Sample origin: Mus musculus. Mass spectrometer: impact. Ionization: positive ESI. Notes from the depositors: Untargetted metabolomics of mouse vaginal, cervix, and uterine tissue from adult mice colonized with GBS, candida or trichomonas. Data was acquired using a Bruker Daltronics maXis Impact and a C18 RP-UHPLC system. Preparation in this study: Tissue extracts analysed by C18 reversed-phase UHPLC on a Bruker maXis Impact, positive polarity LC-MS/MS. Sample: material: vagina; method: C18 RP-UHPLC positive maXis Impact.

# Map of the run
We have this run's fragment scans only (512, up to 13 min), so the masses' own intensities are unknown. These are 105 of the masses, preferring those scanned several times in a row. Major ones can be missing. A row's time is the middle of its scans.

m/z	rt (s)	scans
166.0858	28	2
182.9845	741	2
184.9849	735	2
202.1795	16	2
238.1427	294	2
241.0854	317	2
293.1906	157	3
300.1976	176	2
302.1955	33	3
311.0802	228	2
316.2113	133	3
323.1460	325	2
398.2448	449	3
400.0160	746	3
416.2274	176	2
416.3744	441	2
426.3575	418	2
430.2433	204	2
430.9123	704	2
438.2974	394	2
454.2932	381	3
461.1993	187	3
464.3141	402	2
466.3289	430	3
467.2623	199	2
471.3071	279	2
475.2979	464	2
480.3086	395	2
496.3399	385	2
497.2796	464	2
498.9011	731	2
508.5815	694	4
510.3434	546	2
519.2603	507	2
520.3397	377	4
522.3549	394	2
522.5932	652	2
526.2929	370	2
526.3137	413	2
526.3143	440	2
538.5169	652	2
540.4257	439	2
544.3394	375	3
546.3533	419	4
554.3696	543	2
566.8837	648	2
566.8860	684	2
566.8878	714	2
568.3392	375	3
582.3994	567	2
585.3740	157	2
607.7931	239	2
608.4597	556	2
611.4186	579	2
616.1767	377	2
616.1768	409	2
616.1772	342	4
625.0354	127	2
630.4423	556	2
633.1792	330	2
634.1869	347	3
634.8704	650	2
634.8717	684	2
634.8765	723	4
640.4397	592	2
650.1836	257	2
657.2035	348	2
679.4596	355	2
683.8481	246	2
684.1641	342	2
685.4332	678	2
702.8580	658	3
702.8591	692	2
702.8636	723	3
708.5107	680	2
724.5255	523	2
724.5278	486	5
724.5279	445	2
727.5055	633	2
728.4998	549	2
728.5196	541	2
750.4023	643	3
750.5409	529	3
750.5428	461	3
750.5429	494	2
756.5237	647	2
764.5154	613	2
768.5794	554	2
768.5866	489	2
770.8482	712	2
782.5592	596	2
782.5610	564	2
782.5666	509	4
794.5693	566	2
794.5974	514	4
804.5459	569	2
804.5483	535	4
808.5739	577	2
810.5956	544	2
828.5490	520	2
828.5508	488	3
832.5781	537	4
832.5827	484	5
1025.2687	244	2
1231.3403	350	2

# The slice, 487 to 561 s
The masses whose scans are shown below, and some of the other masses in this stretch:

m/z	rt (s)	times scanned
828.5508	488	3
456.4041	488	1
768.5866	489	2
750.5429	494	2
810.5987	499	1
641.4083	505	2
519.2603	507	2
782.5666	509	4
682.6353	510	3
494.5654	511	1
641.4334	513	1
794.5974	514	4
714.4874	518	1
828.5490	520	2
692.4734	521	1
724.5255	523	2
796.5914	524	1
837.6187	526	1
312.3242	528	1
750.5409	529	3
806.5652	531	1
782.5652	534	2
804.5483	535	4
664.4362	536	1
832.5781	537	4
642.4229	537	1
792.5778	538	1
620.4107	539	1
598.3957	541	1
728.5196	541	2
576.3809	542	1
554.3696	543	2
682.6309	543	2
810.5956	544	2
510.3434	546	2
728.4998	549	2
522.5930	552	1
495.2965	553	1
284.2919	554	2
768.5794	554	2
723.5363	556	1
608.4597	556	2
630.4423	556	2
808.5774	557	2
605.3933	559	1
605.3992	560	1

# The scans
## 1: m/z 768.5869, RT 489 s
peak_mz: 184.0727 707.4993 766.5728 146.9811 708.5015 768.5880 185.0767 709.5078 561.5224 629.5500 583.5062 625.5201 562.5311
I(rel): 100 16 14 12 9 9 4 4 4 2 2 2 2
Likely the lipid PC O-36:4 (C44H82NO7P, [M+H]+). A better scan would help confirm this. Estimated probability 0.73.
Peak assignments:
m/z 184.0727 C5H15NO4P+
m/z 768.5880 C44H83NO7P+ precursor

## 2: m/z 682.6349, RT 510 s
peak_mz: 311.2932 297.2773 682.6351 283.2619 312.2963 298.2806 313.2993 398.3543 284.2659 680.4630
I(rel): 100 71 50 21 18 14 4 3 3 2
Best ion formula, uncertain: C42H84NO5+. Estimated probability 0.64.
Peak assignments:
m/z 283.2619 C18H35O2+
m/z 297.2773 C19H37O2+
m/z 311.2932 C20H39O2+
m/z 682.6351 C42H84NO5+ precursor

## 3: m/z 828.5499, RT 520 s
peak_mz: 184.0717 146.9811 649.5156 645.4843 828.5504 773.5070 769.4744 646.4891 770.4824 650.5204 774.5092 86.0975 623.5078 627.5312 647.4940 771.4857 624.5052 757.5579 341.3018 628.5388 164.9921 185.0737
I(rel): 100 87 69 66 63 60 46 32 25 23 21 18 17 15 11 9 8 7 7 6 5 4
Best ion formula, uncertain: C46H80NNaO8P+. Estimated probability 0.53.
Peak assignments:
m/z 86.0975 C5H12N+
m/z 146.9811 C2H5NaO4P+
m/z 164.9921 C2H7NaO5P+
m/z 769.4744 C43H71NaO8P+ (C3H9N lost)
m/z 770.4824 C43H72NaO8P+•
m/z 828.5504 C46H80NNaO8P+ precursor

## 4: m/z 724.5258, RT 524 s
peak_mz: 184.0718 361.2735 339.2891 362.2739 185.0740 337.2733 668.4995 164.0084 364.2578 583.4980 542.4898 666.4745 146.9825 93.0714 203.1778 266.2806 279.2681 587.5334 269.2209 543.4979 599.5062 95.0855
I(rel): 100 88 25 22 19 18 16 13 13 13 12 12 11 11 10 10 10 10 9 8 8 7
Likely the lipid PE O-36:5 (C41H74NO7P, [M+H]+). Estimated probability 0.89.
Peak assignments:
m/z 95.0855 C7H11+
m/z 279.2681 C19H35O+
m/z 337.2733 C21H37O3+
m/z 339.2891 C21H39O3+
m/z 361.2735 C23H37O3+
m/z 599.5062 C39H67O4+
m/z 668.4995 C38H71NO6P+ (C3H4O lost)

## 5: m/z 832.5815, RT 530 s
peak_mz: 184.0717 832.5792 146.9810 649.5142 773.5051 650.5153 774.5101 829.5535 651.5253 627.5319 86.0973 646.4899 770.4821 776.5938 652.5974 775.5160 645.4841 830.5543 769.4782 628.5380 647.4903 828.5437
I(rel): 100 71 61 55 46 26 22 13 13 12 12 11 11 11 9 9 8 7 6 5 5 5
Best ion formula, uncertain: C46H84NNaO8P+. Estimated probability 0.61.
Peak assignments:
m/z 86.0973 C5H12N+
m/z 146.9810 C2H5NaO4P+
m/z 773.5051 C43H75NaO8P+ (C3H9N lost)
m/z 832.5792 C46H84NNaO8P+ precursor

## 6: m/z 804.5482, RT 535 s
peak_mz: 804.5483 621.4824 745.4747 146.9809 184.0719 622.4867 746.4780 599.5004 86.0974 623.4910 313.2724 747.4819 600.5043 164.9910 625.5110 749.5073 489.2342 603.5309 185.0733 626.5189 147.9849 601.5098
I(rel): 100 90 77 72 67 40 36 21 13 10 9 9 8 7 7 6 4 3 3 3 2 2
Tentatively the lipid PC 36:4 (C44H80NO8P, [M+Na]+). Estimated probability 0.60.
Peak assignments:
m/z 86.0974 C5H12N+
m/z 146.9809 C2H5NaO4P+
m/z 313.2724 C19H37O3+
m/z 745.4747 C41H71NaO8P+ (C3H9N lost)
m/z 804.5483 C44H80NNaO8P+ precursor

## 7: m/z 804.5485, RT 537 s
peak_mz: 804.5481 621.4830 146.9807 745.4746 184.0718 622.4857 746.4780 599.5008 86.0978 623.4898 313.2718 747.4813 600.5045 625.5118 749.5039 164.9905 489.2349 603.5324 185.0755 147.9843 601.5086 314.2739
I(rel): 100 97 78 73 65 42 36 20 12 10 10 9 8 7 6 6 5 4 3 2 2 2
Tentatively the lipid PC 36:4 (C44H80NO8P, [M+Na]+). Estimated probability 0.60.
Peak assignments:
m/z 146.9807 C2H5NaO4P+
m/z 313.2718 C19H37O3+
m/z 745.4746 C41H71NaO8P+ (C3H9N lost)
m/z 804.5481 C44H80NNaO8P+ precursor

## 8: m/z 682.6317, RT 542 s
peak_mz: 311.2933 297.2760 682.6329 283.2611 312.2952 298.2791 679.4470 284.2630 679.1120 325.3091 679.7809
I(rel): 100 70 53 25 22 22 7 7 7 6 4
Composition C42H84NO5+; not identified further. A better scan would help confirm this.

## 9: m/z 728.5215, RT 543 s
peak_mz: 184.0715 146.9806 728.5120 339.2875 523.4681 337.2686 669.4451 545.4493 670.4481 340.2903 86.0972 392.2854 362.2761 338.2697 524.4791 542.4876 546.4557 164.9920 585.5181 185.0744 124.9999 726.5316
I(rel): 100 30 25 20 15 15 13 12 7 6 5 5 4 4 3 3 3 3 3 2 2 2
Best ion formula, uncertain: C38H76NNaO8P+. Estimated probability 0.75.
Peak assignments:
m/z 86.0972 C5H12N+
m/z 523.4681 C31H64NaO4+
m/z 669.4451 C35H67NaO8P+ (C3H9N lost)
m/z 728.5120 C38H76NNaO8P+ precursor

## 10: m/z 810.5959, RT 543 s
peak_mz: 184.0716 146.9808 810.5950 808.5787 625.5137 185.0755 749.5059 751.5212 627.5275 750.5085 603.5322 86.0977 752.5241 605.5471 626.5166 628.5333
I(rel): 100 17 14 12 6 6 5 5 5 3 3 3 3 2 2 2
Composition C46H85NO8P+; not identified further. A better scan would help confirm this.

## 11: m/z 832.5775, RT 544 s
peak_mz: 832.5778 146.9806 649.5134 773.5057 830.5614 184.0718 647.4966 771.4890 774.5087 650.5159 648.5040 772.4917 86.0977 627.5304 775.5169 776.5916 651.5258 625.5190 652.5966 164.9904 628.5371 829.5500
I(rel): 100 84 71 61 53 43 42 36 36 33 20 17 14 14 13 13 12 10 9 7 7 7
Best ion formula, uncertain: C46H82NNaO8P+. The selected precursor is its M+2 isotope peak. Estimated probability 0.52.

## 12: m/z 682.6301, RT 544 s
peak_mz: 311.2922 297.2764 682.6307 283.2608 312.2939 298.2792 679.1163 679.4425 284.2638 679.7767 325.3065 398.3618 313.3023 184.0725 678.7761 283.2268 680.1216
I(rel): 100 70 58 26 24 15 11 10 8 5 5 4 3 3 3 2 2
Best ion formula, uncertain: C42H84NO5+. A better scan would help confirm this.

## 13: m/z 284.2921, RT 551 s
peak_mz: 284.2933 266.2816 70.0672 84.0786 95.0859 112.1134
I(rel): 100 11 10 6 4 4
Best ion formula, uncertain: C18H38NO+.

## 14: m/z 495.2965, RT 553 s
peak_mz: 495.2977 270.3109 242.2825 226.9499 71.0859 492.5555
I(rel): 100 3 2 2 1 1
Best ion formula, uncertain: C29H45NaO3P+. Another ion of the same compound would help confirm this.

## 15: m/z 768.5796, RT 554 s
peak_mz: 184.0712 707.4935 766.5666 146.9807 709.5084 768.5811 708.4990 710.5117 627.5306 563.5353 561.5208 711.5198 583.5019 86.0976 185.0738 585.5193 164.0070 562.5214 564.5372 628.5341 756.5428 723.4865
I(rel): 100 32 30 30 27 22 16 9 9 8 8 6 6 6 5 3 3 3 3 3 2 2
Mass differences fit C3H9N to 709.5084. By mass alone: 86.0976 C5H12N+.

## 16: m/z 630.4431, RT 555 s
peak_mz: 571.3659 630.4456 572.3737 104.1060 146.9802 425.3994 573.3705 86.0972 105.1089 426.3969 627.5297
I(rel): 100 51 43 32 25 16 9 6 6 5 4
Composition C32H66NNaO7P+; not identified further. A better scan would help confirm this.

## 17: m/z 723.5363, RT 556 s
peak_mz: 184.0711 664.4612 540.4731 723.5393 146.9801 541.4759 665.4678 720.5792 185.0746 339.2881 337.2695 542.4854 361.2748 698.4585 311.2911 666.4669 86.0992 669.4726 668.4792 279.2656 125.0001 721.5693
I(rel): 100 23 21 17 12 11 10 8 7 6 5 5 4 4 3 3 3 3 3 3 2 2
Composition C39H77N2NaO6P+; not identified further. A better scan would help confirm this.

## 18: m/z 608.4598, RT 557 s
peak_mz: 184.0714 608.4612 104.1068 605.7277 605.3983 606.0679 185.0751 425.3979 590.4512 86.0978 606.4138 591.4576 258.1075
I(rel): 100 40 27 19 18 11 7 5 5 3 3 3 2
Composition C32H67NO7P+; not identified further. A better scan would help confirm this.

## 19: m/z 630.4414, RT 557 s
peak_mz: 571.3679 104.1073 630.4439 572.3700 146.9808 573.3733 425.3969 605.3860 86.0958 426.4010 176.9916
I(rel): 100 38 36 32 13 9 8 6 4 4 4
Composition C32H66NNaO7P+; not identified further.

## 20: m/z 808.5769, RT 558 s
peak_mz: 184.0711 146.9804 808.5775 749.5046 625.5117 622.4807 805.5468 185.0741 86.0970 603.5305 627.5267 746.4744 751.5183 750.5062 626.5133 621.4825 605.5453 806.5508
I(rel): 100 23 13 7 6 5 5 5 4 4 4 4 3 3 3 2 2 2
Best ion formula, uncertain: C46H81NO8P+. The selected precursor is its M+2 isotope peak.

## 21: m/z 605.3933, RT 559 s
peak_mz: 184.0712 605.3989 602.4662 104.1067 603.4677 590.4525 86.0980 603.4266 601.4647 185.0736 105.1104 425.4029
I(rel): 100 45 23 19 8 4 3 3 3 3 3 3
Best ion formula, uncertain: C30H58N2O8P+. A better scan would help confirm this.

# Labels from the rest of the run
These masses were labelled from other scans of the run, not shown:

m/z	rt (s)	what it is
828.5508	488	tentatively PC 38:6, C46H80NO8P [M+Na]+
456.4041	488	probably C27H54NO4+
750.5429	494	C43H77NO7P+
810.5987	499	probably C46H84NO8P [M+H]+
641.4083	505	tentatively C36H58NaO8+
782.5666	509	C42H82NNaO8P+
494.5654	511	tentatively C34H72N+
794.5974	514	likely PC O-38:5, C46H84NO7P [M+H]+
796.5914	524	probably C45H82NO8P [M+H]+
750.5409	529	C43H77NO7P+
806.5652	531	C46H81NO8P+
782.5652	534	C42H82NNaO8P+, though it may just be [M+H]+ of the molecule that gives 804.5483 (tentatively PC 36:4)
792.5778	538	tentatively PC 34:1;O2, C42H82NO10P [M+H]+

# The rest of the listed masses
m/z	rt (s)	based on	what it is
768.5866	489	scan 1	likely PC O-36:4, C44H82NO7P [M+H]+
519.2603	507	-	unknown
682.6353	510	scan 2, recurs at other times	tentatively C42H84NO5+ (perhaps background, or a peak's tail)
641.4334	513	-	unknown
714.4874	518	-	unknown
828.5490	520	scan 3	tentatively C46H80NNaO8P+
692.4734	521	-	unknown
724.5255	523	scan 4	likely PE O-36:5, C41H74NO7P [M+H]+
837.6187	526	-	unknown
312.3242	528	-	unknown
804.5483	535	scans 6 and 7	tentatively PC 36:4, C44H80NO8P [M+Na]+
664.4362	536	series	likely a PEG-type polymer or detergent, one of a series with steps of C2H4O
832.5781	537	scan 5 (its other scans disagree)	tentatively C46H84NNaO8P+
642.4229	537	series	likely a PEG-type polymer or detergent, one of a series with steps of C2H4O
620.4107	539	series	likely a PEG-type polymer or detergent, one of a series with steps of C2H4O
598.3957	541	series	likely a PEG-type polymer or detergent, one of a series with steps of C2H4O
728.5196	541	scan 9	tentatively C38H76NNaO8P+
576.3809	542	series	likely a PEG-type polymer or detergent, one of a series with steps of C2H4O
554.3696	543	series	likely a PEG-type polymer or detergent, one of a series with steps of C2H4O
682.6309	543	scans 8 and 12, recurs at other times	probably C42H84NO5+ (perhaps background, or a peak's tail)
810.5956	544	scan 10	probably C46H85NO8P+
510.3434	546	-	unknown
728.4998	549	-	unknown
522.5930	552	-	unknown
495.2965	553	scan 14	tentatively C29H45NaO3P+
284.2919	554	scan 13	tentatively C18H38NO+
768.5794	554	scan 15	unknown
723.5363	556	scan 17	probably C39H77N2NaO6P+
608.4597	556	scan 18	probably C32H67NO7P+
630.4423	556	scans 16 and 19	probably C32H66NNaO7P+
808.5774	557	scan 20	perhaps an isotope peak of C46H81NO8P+
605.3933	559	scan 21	tentatively C30H58N2O8P+
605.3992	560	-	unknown